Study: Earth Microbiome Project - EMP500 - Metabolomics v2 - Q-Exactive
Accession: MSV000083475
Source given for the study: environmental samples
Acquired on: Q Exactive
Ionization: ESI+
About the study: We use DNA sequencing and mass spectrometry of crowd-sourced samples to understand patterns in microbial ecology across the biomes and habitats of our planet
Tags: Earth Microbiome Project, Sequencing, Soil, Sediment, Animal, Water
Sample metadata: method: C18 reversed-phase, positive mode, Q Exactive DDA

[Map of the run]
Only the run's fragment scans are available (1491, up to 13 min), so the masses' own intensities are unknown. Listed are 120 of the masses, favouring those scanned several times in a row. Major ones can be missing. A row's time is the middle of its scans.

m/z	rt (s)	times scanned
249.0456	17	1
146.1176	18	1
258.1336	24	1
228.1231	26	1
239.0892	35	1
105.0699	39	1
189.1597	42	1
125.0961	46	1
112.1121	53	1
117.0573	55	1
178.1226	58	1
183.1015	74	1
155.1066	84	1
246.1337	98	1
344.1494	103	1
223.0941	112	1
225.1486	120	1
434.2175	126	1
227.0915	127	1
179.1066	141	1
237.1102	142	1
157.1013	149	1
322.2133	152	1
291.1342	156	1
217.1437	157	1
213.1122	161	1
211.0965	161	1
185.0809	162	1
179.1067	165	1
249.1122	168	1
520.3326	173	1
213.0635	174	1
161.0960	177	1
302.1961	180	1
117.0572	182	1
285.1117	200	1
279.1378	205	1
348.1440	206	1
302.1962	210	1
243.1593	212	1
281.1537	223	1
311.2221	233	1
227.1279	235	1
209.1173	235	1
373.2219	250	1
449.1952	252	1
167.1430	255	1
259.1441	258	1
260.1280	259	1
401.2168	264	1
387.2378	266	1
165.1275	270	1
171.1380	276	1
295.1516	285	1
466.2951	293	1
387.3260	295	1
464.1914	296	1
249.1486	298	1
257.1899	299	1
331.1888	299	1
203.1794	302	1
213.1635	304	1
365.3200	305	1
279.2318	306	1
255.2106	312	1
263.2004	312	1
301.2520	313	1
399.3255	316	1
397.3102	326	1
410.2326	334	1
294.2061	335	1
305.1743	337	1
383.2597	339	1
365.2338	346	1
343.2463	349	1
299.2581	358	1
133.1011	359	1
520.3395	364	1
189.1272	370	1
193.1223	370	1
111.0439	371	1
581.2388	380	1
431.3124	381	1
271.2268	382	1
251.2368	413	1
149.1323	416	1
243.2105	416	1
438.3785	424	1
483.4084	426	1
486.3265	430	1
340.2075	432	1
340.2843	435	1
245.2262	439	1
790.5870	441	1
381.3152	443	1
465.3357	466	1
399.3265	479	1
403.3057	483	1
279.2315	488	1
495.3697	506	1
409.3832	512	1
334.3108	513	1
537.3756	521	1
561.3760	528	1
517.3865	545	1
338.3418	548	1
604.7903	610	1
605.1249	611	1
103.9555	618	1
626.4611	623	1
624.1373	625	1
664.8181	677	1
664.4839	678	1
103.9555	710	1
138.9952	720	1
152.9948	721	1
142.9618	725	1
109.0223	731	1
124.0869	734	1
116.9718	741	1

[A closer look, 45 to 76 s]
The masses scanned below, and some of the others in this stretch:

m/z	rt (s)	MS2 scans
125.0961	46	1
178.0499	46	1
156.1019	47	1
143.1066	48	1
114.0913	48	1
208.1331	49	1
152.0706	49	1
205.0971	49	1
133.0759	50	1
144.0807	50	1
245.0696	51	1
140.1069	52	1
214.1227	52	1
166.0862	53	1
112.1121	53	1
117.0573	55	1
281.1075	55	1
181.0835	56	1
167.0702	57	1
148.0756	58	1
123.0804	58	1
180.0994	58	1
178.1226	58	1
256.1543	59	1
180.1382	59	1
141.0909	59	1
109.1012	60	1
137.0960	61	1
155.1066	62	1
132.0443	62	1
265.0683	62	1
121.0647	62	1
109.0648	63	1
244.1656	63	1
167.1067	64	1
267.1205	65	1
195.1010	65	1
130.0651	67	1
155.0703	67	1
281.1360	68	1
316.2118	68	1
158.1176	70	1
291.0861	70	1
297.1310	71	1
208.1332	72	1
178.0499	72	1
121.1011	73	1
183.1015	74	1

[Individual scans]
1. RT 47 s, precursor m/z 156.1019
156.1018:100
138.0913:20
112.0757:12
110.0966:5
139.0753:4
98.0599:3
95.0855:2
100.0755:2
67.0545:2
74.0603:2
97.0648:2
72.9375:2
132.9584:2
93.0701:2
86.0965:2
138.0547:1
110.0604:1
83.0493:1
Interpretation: Ion formula C8H14NO2+; adduct and structure open.
Peak assignments: 67.0545: C5H7+ (loss of C3H7NO2); 74.0603: C3H8NO+ (loss of C5H6O); 83.0493: C5H7O+ (loss of C3H7NO); 86.0965: C5H12N+ (loss of C3H2O2); 93.0701: C7H9+ (loss of CH5NO2); 95.0855: C7H11+ (loss of CH3NO2); 97.0648: C6H9O+ (loss of C2H5NO); 98.0599: C5H8NO+ (loss of C3H6O); 100.0755: C5H10NO+ (loss of C3H4O); 110.0604: C6H8NO+ (loss of C2H6O); 110.0966: C7H12N+ (loss of CH2O2); 112.0757: C6H10NO+ (loss of C2H4O); 138.0913: C8H12NO+ (loss of H2O); 139.0753: C8H11O2+ (loss of NH3); 156.1018: C8H14NO2+ (precursor)

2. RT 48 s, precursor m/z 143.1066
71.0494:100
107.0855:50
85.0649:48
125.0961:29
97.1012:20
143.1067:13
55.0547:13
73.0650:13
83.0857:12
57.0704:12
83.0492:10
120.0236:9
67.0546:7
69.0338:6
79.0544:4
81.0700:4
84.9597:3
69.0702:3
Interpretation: Ion formula C8H15O2+; adduct and structure open.
Peak assignments: 55.0547: C4H7+ (loss of C4H8O2); 57.0704: C4H9+ (loss of C4H6O2); 67.0546: C5H7+ (loss of C3H8O2); 69.0338: C4H5O+ (loss of C4H10O); 71.0494: C4H7O+ (loss of C4H8O); 73.0650: C4H9O+ (loss of C4H6O); 79.0544: C6H7+; 83.0492: C5H7O+ (loss of C3H8O); 83.0857: C6H11+ (loss of C2H4O2); 85.0649: C5H9O+ (loss of C3H6O); 97.1012: C7H13+ (loss of CH2O2); 107.0855: C8H11+ (loss of 2 H2O); 125.0961: C8H13O+ (loss of H2O); 143.1067: C8H15O2+ (precursor)

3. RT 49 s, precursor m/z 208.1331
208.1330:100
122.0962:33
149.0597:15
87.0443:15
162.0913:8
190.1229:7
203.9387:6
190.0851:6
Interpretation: Ion formula C12H18NO2+; adduct and structure open.
Peak assignments: 87.0443: C4H7O2+ (loss of C8H11N); 122.0962: C8H12N+ (loss of C4H6O2); 149.0597: C9H9O2+ (loss of C3H9N); 162.0913: C10H12NO+ (loss of C2H6O); 190.1229: C12H16NO+ (loss of H2O); 208.1330: C12H18NO2+ (precursor)

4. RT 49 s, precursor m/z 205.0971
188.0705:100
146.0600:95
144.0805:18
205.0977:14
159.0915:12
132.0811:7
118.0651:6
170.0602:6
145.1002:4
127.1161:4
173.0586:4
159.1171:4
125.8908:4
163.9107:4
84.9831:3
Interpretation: Level 2: Tryptophan | C11H12N2O2 | [M+H]+ | NC(Cc1c[nH]c2ccccc12)C(=O)O The spectrum does not separate it from O=C(O)CNCc1c[nH]c2ccccc12.
Peak assignments: 118.0651: C8H8N+ (loss of C3H5NO2); 132.0811: C9H10N+ (loss of C2H3NO2); 144.0805: C10H10N+ (loss of CH3NO2); 146.0600: C9H8NO+ (loss of C2H5NO); 159.0915: C10H11N2+ (loss of CH2O2); 170.0602: C11H8NO+ (loss of H2O + NH3); 188.0705: C11H10NO2+ (loss of NH3); 205.0977: C11H13N2O2+ (precursor)

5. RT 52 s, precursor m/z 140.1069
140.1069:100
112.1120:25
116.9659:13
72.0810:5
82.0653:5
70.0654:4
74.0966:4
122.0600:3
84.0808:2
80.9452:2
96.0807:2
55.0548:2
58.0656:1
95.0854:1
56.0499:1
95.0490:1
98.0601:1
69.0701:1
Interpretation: Ion formula C8H14NO+; adduct and structure open.
Peak assignments: 55.0548: C4H7+ (loss of C4H7NO); 58.0656: C3H8N+ (loss of C5H6O); 70.0654: C4H8N+ (loss of C4H6O); 72.0810: C4H10N+ (loss of C4H4O); 74.0966: C4H12N+ (loss of C4H2O); 82.0653: C5H8N+ (loss of C3H6O); 84.0808: C5H10N+ (loss of C3H4O); 95.0854: C7H11+ (loss of CH3NO); 96.0807: C6H10N+ (loss of C2H4O); 112.1120: C7H14N+ (loss of CO); 140.1069: C8H14NO+ (precursor)

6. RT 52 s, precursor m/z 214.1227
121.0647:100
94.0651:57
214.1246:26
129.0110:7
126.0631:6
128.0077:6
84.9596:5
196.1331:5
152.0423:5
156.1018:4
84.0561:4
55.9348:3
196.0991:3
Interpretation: Best ion formula, uncertain: C14H16NO+. Another ion of the same compound would help confirm this.
Peak assignments: 94.0651: C6H8N+ (loss of C8H8O); 121.0647: C8H9O+ (loss of C6H7N); 214.1246: C14H16NO+ (precursor)

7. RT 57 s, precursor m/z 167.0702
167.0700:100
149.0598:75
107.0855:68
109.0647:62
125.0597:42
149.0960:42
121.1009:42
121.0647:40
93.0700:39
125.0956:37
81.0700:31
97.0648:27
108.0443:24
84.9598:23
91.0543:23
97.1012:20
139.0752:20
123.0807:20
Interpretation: Precursor ion composition C9H11O3+; no structure assigned.
Peak assignments: 81.0700: C6H9+ (loss of C3H2O3); 91.0543: C7H7+ (loss of C2H4O3); 93.0700: C7H9+ (loss of C2H2O3); 97.0648: C6H9O+ (loss of C3H2O2); 109.0647: C7H9O+ (loss of C2H2O2); 121.0647: C8H9O+ (loss of CH2O2); 123.0807: C8H11O+ (loss of CO2); 125.0597: C7H9O2+ (loss of C2H2O); 139.0752: C8H11O2+ (loss of CO); 149.0598: C9H9O2+ (loss of H2O); 167.0700: C9H11O3+ (precursor)

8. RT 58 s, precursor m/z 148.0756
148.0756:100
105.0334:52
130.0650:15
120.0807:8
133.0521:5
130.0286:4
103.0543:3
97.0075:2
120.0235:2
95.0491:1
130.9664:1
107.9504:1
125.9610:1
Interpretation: Likely formula C9H9NO ([M+H]+, ion C9H10NO+). Likely class: Indoles and derivatives.
Structure candidates for C9H9NO [M+H]+, most likely first: 3-methyl-1H-indol-2-ol, Cc1c(O)[nH]c2ccccc12 0.20; other 0.80
Peak assignments: 103.0543: C8H7+ (loss of CH3NO); 105.0334: C7H5O+ (loss of C2H5N); 120.0807: C8H10N+ (loss of CO); 130.0650: C9H8N+ (loss of H2O); 148.0756: C9H10NO+ (precursor)

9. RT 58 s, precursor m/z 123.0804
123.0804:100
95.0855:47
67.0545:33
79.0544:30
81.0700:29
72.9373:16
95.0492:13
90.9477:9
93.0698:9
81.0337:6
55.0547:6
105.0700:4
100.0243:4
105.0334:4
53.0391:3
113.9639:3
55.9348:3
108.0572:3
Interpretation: Ion formula C8H11O+; adduct and structure open.
Peak assignments: 53.0391: C4H5+ (loss of C4H6O); 55.0547: C4H7+ (loss of C4H4O); 67.0545: C5H7+ (loss of C3H4O); 79.0544: C6H7+ (loss of C2H4O); 81.0337: C5H5O+ (loss of C3H6); 81.0700: C6H9+ (loss of C2H2O); 93.0698: C7H9+ (loss of CH2O); 95.0492: C6H7O+ (loss of C2H4); 95.0855: C7H11+ (loss of CO); 105.0700: C8H9+ (loss of H2O); 123.0804: C8H11O+ (precursor)

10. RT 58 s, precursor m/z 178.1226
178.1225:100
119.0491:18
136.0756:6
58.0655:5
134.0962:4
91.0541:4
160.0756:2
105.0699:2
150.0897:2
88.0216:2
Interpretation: Ion formula C11H16NO+; adduct and structure open.
Structure candidates for C11H16NO [M]+, most likely first: (3-formylphenyl)methyl-trimethylazanium, C[N+](C)(C)Cc1cccc(C=O)c1 0.34; (2-formylphenyl)methyl-trimethylazanium, C[N+](C)(C)Cc1ccccc1C=O 0.27; trimethyl(phenacyl)azanium, C[N+](C)(C)CC(=O)c1ccccc1 0.16; (4-formylphenyl)methyl-trimethylazanium, C[N+](C)(C)Cc1ccc(C=O)cc1 0.04; other 0.19
Peak assignments: 58.0655: C3H8N+ (loss of C8H8O); 91.0541: C7H7+ (loss of C4H9NO); 105.0699: C8H9+ (loss of C3H7NO); 119.0491: C8H7O+ (loss of C3H9N); 134.0962: C9H12N+ (loss of C2H4O); 136.0756: C8H10NO+ (loss of C3H6); 178.1225: C11H16NO+ (precursor)

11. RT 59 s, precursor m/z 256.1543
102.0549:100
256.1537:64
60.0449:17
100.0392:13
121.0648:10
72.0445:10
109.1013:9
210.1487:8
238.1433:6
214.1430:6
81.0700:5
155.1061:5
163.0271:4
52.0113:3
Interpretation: Ion formula C13H22NO4+; adduct and structure open.
Peak assignments: 60.0449: C2H6NO+ (loss of C11H16O3); 72.0445: C3H6NO+ (loss of C10H16O3); 81.0700: C6H9+ (loss of C7H13NO4); 100.0392: C4H6NO2+ (loss of C9H16O2); 102.0549: C4H8NO2+ (loss of C9H14O2); 109.1013: C8H13+ (loss of C5H9NO4); 121.0648: C8H9O+ (loss of C5H13NO3); 155.1061: C9H15O2+ (loss of C4H7NO2); 210.1487: C12H20NO2+ (loss of CH2O2); 214.1430: C11H20NO3+ (loss of C2H2O); 238.1433: C13H20NO3+ (loss of H2O); 256.1537: C13H22NO4+ (precursor)

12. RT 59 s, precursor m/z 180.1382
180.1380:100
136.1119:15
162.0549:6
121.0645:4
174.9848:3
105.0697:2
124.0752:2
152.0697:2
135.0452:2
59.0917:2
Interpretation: Ion formula C11H18NO+; adduct and structure open.
Peak assignments: 105.0697: C8H9+ (loss of C3H9NO); 121.0645: C8H9O+ (loss of C3H9N); 124.0752: C7H10NO+ (loss of C4H8); 136.1119: C9H14N+ (loss of C2H4O); 180.1380: C11H18NO+ (precursor)

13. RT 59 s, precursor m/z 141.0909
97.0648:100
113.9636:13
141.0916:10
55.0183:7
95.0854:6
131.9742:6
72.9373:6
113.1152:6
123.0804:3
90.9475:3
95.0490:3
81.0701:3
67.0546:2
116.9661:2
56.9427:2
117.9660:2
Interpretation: Ion formula C8H13O2+; adduct and structure open.
Structure candidates for C8H12O2 [M+H]+, most likely first: ethenyl hex-2-enoate, C=COC(=O)C=CCCC 0.23; 6-ethenoxyhex-1-en-3-one, C=COCCCC(=O)C=C 0.07; CCCC=CC(=O)CC=O (in silico) 0.05; 5-oxooct-6-enal, CC=CC(=O)CCCC=O 0.04; ethenyl 4-methylpent-2-enoate, C=COC(=O)C=CC(C)C 0.04; other 0.57
Peak assignments: 55.0183: C3H3O+ (loss of C5H10O); 95.0854: C7H11+ (loss of CH2O2); 97.0648: C6H9O+ (loss of C2H4O); 141.0916: C8H13O2+ (precursor)

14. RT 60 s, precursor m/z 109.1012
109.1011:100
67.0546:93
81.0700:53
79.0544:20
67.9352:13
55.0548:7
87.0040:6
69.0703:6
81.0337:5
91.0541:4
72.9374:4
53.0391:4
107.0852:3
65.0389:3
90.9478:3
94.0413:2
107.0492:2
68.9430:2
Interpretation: Ion formula C8H13+; adduct and structure open.
Peak assignments: 53.0391: C4H5+ (loss of C4H8); 55.0548: C4H7+ (loss of C4H6); 67.0546: C5H7+ (loss of C3H6); 69.0703: C5H9+ (loss of C3H4); 79.0544: C6H7+ (loss of C2H6); 81.0700: C6H9+ (loss of C2H4); 109.1011: C8H13+ (precursor)

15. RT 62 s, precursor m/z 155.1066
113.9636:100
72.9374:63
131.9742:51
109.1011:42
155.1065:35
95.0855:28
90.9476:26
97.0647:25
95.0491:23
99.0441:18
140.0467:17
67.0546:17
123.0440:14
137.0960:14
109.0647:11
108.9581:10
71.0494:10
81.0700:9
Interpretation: Likely formula C9H14O2 ([M+H]+, ion C9H15O2+). Much of the strong signal is not assigned to this ion.

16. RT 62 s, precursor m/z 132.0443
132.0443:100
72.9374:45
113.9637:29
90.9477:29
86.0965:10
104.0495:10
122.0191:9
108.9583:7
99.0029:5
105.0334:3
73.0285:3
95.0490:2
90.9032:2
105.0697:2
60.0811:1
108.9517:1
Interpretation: Best ion formula, uncertain: C8H6NO+. May be an in-source fragment.

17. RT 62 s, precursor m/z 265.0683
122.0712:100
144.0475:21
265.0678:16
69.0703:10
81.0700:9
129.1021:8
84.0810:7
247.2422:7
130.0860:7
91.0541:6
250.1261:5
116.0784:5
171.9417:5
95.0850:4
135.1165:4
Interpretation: Best ion formula, uncertain: C11H14NaO6+. Another ion of the same compound would help confirm this.

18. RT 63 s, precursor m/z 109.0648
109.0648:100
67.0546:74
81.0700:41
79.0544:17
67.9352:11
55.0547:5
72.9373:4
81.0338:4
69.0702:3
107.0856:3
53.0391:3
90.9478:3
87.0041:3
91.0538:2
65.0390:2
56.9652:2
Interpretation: Ion formula C7H9O+; adduct and structure open.
Peak assignments: 55.0547: C4H7+ (loss of C3H2O); 67.0546: C5H7+ (loss of C2H2O); 79.0544: C6H7+ (loss of CH2O); 81.0338: C5H5O+ (loss of C2H4); 81.0700: C6H9+ (loss of CO); 109.0648: C7H9O+ (precursor)

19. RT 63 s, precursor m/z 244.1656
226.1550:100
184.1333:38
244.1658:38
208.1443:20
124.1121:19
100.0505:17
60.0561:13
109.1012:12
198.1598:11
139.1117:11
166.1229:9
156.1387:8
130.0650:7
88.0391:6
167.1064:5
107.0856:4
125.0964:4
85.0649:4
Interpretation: Likely formula C11H21N3O3 ([M+H]+, ion C11H22N3O3+).
Structure candidates for C11H21N3O3 [M+H]+, most likely first: CC(C)(O)CCCC(C(=O)O)C1CNC(=N)N1 0.10; N=C(N)NC(=O)CCCCCCCCC(=O)O (in silico) 0.06; other 0.84
Peak assignments: 88.0391: C3H6NO2+ (loss of C8H16N2O); 100.0505: C3H6N3O+ (loss of C8H16O2); 107.0856: C8H11+ (loss of C3H11N3O3); 109.1012: C8H13+ (loss of C3H9N3O3); 124.1121: C8H14N+ (loss of C3H8N2O3); 125.0964: C8H13O+ (loss of C3H9N3O2); 130.0650: C9H8N+; 139.1117: C9H15O+ (loss of C2H7N3O2); 156.1387: C9H18NO+ (loss of C2H4N2O2); 166.1229: C10H16NO+ (loss of CH6N2O2); 167.1064: C10H15O2+ (loss of CH7N3O); 184.1333: C10H18NO2+ (loss of CH4N2O); 198.1598: C10H20N3O+ (loss of CH2O2); 208.1443: C11H18N3O+ (loss of 2 H2O); 226.1550: C11H20N3O2+ (loss of H2O); 244.1658: C11H22N3O3+ (precursor)

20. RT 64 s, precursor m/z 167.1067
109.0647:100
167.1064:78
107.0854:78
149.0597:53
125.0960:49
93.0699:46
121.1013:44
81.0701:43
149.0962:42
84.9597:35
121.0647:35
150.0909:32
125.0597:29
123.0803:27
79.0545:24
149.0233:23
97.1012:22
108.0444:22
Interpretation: Mass differences fit H2O to 149.0962, C2H2O to 125.0960, C2H6O to 121.0647, C2H4O2 to 107.0854. Fragments with one fitting formula: 149.0962 C10H13O+, 125.0960 C8H13O+, 125.0597 C7H9O2+, 123.0803 C8H11O+, 121.0647 C8H9O+, 109.0647 C7H9O+, 108.0444 C6H6NO+, 107.0854 C8H11+, 97.1012 C7H13+, 93.0699 C7H9+, 81.0701 C6H9+, 79.0545 C6H7+. No formula scored well. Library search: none.

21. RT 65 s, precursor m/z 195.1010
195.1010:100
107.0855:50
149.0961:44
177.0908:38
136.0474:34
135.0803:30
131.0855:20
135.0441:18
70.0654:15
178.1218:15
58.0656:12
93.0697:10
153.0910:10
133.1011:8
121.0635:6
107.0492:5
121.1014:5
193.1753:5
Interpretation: Mass differences fit H2O to 177.0908, CH2O2 to 149.0961, C2H4O2 to 135.0803, CH2O2 + H2O to 131.0855. Fragments with one fitting formula: 153.0910 C9H13O2+, 149.0961 C10H13O+, 135.0803 C9H11O+, 133.1011 C10H13+, 131.0855 C10H11+, 107.0855 C8H11+, 107.0492 C7H7O+, 93.0697 C7H9+, 70.0654 C4H8N+, 58.0656 C3H8N+. No formula scored well. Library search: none.

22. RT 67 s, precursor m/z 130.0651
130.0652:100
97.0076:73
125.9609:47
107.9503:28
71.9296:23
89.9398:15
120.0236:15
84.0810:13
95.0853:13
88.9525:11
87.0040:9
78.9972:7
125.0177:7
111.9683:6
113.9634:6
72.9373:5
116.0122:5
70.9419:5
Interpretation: Best ion formula, uncertain: C9H8N+. Much of the strong signal is not assigned to this ion.

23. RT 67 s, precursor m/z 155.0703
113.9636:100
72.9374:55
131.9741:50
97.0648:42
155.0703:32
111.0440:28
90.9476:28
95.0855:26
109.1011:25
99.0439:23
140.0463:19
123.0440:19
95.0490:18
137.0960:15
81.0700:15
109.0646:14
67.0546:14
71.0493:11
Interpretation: Likely formula C8H10O3 ([M+H]+, ion C8H11O3+).

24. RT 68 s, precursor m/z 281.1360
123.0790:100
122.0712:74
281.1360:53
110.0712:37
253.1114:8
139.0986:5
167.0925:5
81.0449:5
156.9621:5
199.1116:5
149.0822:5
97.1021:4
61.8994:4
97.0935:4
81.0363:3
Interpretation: Fragments with one fitting formula: 167.0925 C7H11N4O+, 122.0712 C6H8N3+, 110.0712 C5H8N3+, 81.0449 C4H5N2+. Formula candidates: C11H17N6O3+ 0.14. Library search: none.

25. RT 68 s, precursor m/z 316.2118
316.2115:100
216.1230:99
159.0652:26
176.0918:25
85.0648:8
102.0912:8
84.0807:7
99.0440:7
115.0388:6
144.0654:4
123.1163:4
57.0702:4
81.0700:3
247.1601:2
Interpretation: Tentatively COC(=O)CCC(=O)OCCN1C(C)(C)CC(O)CC1(C)C (C16H29NO5, [M+H]+).
Structure candidates for C16H29NO5 [M+H]+, most likely first: COC(=O)CCC(=O)OCCN1C(C)(C)CC(O)CC1(C)C 0.66; C=C(CC(=O)OC)OOCCN1C(C)(C)CC(O)CC1(C)C 0.06; COC(=O)CCC(=O)OCCN1C(C)(C)CCC(O)C1(C)C 0.03; other 0.25
Peak assignments: 84.0807: C5H10N+; 85.0648: C5H9O+; 99.0440: C5H7O2+; 102.0912: C5H12NO+; 115.0388: C5H7O3+; 144.0654: C6H10NO3+ (loss of C10H20O2); 159.0652: C7H11O4+ (loss of C9H19NO); 176.0918: C7H14NO4+ (loss of C9H16O); 216.1230: C10H18NO4+ (loss of C6H12O); 316.2115: C16H30NO5+ (precursor)

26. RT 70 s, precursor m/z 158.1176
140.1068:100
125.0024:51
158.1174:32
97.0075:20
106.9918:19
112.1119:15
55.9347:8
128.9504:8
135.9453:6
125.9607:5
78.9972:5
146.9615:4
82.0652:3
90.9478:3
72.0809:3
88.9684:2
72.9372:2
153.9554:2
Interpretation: Ion formula C8H16NO2+; adduct and structure open.
Peak assignments: 112.1119: C7H14N+ (loss of CH2O2); 140.1068: C8H14NO+ (loss of H2O); 158.1174: C8H16NO2+ (precursor)

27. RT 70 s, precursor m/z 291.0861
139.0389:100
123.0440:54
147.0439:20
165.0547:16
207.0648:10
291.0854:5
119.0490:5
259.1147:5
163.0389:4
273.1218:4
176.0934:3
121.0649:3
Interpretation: [M+H]+, C15H14O6, Oc1cc(O)c2c(c1)OC(c1ccc(O)c(O)c1)C(O)C2, epicatechin [level 2] Could also be 3`,4,4`,5,7-Pentahydroxyflavan (Oc1cc(O)c2c(c1)OC(c1ccc(O)c(O)c1)CC2O).
Peak assignments: 119.0490: C8H7O+ (loss of C7H8O5); 123.0440: C7H7O2+ (loss of C8H8O4); 139.0389: C7H7O3+ (loss of C8H8O3); 147.0439: C9H7O2+ (loss of C6H8O4); 163.0389: C9H7O3+ (loss of C6H8O3); 165.0547: C9H9O3+ (loss of C6H6O3); 207.0648: C11H11O4+ (loss of C4H4O2); 291.0854: C15H15O6+ (precursor)

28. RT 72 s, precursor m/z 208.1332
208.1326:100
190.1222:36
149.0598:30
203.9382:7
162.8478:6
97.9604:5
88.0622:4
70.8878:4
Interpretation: Ion formula C12H18NO2+; adduct and structure open.
Peak assignments: 149.0598: C9H9O2+ (loss of C3H9N); 190.1222: C12H16NO+ (loss of H2O); 208.1326: C12H18NO2+ (precursor)

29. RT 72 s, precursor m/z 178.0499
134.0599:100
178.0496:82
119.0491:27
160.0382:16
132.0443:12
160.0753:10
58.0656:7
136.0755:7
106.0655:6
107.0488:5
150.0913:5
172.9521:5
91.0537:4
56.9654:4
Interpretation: Likely formula C9H7NO3 ([M+H]+, ion C9H8NO3+). Likely class: Indoles and derivatives.
Peak assignments: 91.0537: C7H7+ (loss of C2HNO3); 106.0655: C7H8N+ (loss of C2O3); 107.0488: C7H7O+ (loss of C2HNO2); 119.0491: C8H7O+ (loss of CHNO2); 132.0443: C8H6NO+ (loss of CH2O2); 134.0599: C8H8NO+ (loss of CO2); 178.0496: C9H8NO3+ (precursor)

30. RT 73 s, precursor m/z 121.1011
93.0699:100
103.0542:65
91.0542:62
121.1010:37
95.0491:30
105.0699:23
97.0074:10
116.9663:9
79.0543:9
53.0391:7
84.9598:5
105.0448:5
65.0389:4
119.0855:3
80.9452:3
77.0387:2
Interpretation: Ion formula C9H13+; adduct and structure open.
Structure candidates for C9H14O [M+H-H2O]+, most likely first: 2-methylocta-3,5,7-trien-2-ol, C=CC=CC=CC(C)(C)O 0.10; nona-3,5,7-trien-2-ol, CC=CC=CC=CC(C)O 0.09; 2,6-dimethylhept-5-en-3-yn-2-ol, CC(C)=CC#CC(C)(C)O 0.04; other 0.77
Peak assignments: 53.0391: C4H5+ (loss of C5H8); 79.0543: C6H7+ (loss of C3H6); 91.0542: C7H7+ (loss of C2H6); 93.0699: C7H9+ (loss of C2H4); 105.0699: C8H9+ (loss of CH4)

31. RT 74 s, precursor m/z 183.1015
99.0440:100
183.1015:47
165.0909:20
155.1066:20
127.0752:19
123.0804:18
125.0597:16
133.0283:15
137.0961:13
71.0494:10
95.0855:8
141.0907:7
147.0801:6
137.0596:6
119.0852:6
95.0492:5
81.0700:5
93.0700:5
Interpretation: Ion formula C10H15O3+; adduct and structure open.
Peak assignments: 71.0494: C4H7O+ (loss of C6H8O2); 81.0700: C6H9+ (loss of C4H6O3); 93.0700: C7H9+ (loss of C3H6O3); 95.0492: C6H7O+ (loss of C4H8O2); 95.0855: C7H11+ (loss of C3H4O3); 99.0440: C5H7O2+ (loss of C5H8O); 119.0852: C9H11+ (loss of CH2O2 + H2O); 123.0804: C8H11O+ (loss of C2H4O2); 125.0597: C7H9O2+ (loss of C3H6O); 127.0752: C7H11O2+ (loss of C3H4O); 137.0596: C8H9O2+ (loss of C2H6O); 137.0961: C9H13O+ (loss of CH2O2); 141.0907: C8H13O2+ (loss of C2H2O); 147.0801: C10H11O+ (loss of 2 H2O); 155.1066: C9H15O2+ (loss of CO); 165.0909: C10H13O2+ (loss of H2O); 183.1015: C10H15O3+ (precursor)

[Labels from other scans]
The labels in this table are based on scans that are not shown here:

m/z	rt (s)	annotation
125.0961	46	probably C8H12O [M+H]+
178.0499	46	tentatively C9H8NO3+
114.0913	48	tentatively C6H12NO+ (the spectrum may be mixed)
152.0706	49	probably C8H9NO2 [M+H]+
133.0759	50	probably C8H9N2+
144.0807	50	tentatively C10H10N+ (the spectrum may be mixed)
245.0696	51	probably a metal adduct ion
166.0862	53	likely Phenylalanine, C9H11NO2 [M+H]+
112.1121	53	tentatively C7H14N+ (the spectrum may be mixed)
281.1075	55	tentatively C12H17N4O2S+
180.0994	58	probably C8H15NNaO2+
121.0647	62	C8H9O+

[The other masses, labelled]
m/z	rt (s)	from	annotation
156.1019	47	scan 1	C8H14NO2+
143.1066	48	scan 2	C8H15O2+
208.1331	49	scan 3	C12H18NO2+
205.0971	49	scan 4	putatively Tryptophan or an isomer, C11H12N2O2 [M+H]+
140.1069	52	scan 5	C8H14NO+
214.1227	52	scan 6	tentatively C14H16NO+
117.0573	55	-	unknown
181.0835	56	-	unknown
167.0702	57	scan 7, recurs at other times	C9H11O3+ (perhaps background, or a peak's tail)
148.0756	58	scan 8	probably C9H9NO [M+H]+
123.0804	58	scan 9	C8H11O+
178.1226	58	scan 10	C11H16NO+
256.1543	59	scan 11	C13H22NO4+
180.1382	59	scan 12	C11H18NO+
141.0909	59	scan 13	C8H13O2+
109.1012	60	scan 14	C8H13+
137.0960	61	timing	probably [M+H-H2O]+ of the molecule that gives 155.1066 (C9H14O2)
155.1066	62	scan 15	probably C9H14O2 [M+H]+ (the spectrum may be mixed)
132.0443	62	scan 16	tentatively C8H6NO+
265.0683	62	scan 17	tentatively C11H14NaO6+
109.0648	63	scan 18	C7H9O+
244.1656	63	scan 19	probably C11H21N3O3 [M+H]+
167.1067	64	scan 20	unknown
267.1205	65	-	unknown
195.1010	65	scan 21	unknown
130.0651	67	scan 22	tentatively C9H8N+ (the spectrum may be mixed)
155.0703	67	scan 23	probably C8H10O3 [M+H]+
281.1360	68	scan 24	unknown
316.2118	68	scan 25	tentatively COC(=O)CCC(=O)OCCN1C(C)(C)CC(O)CC1(C)C, C16H29NO5 [M+H]+, usually a lab contaminant
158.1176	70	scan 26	C8H16NO2+
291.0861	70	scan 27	putatively epicatechin or an isomer, C15H14O6 [M+H]+
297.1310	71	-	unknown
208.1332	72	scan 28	C12H18NO2+
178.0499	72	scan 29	probably C9H7NO3 [M+H]+
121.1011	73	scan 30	C9H13+
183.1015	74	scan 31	C10H15O3+

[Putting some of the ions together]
- At 62 s, 2 masses probably come from one molecule, C9H14O2: 155.1066 [M+H]+ and 137.0960 [M+H-H2O]+.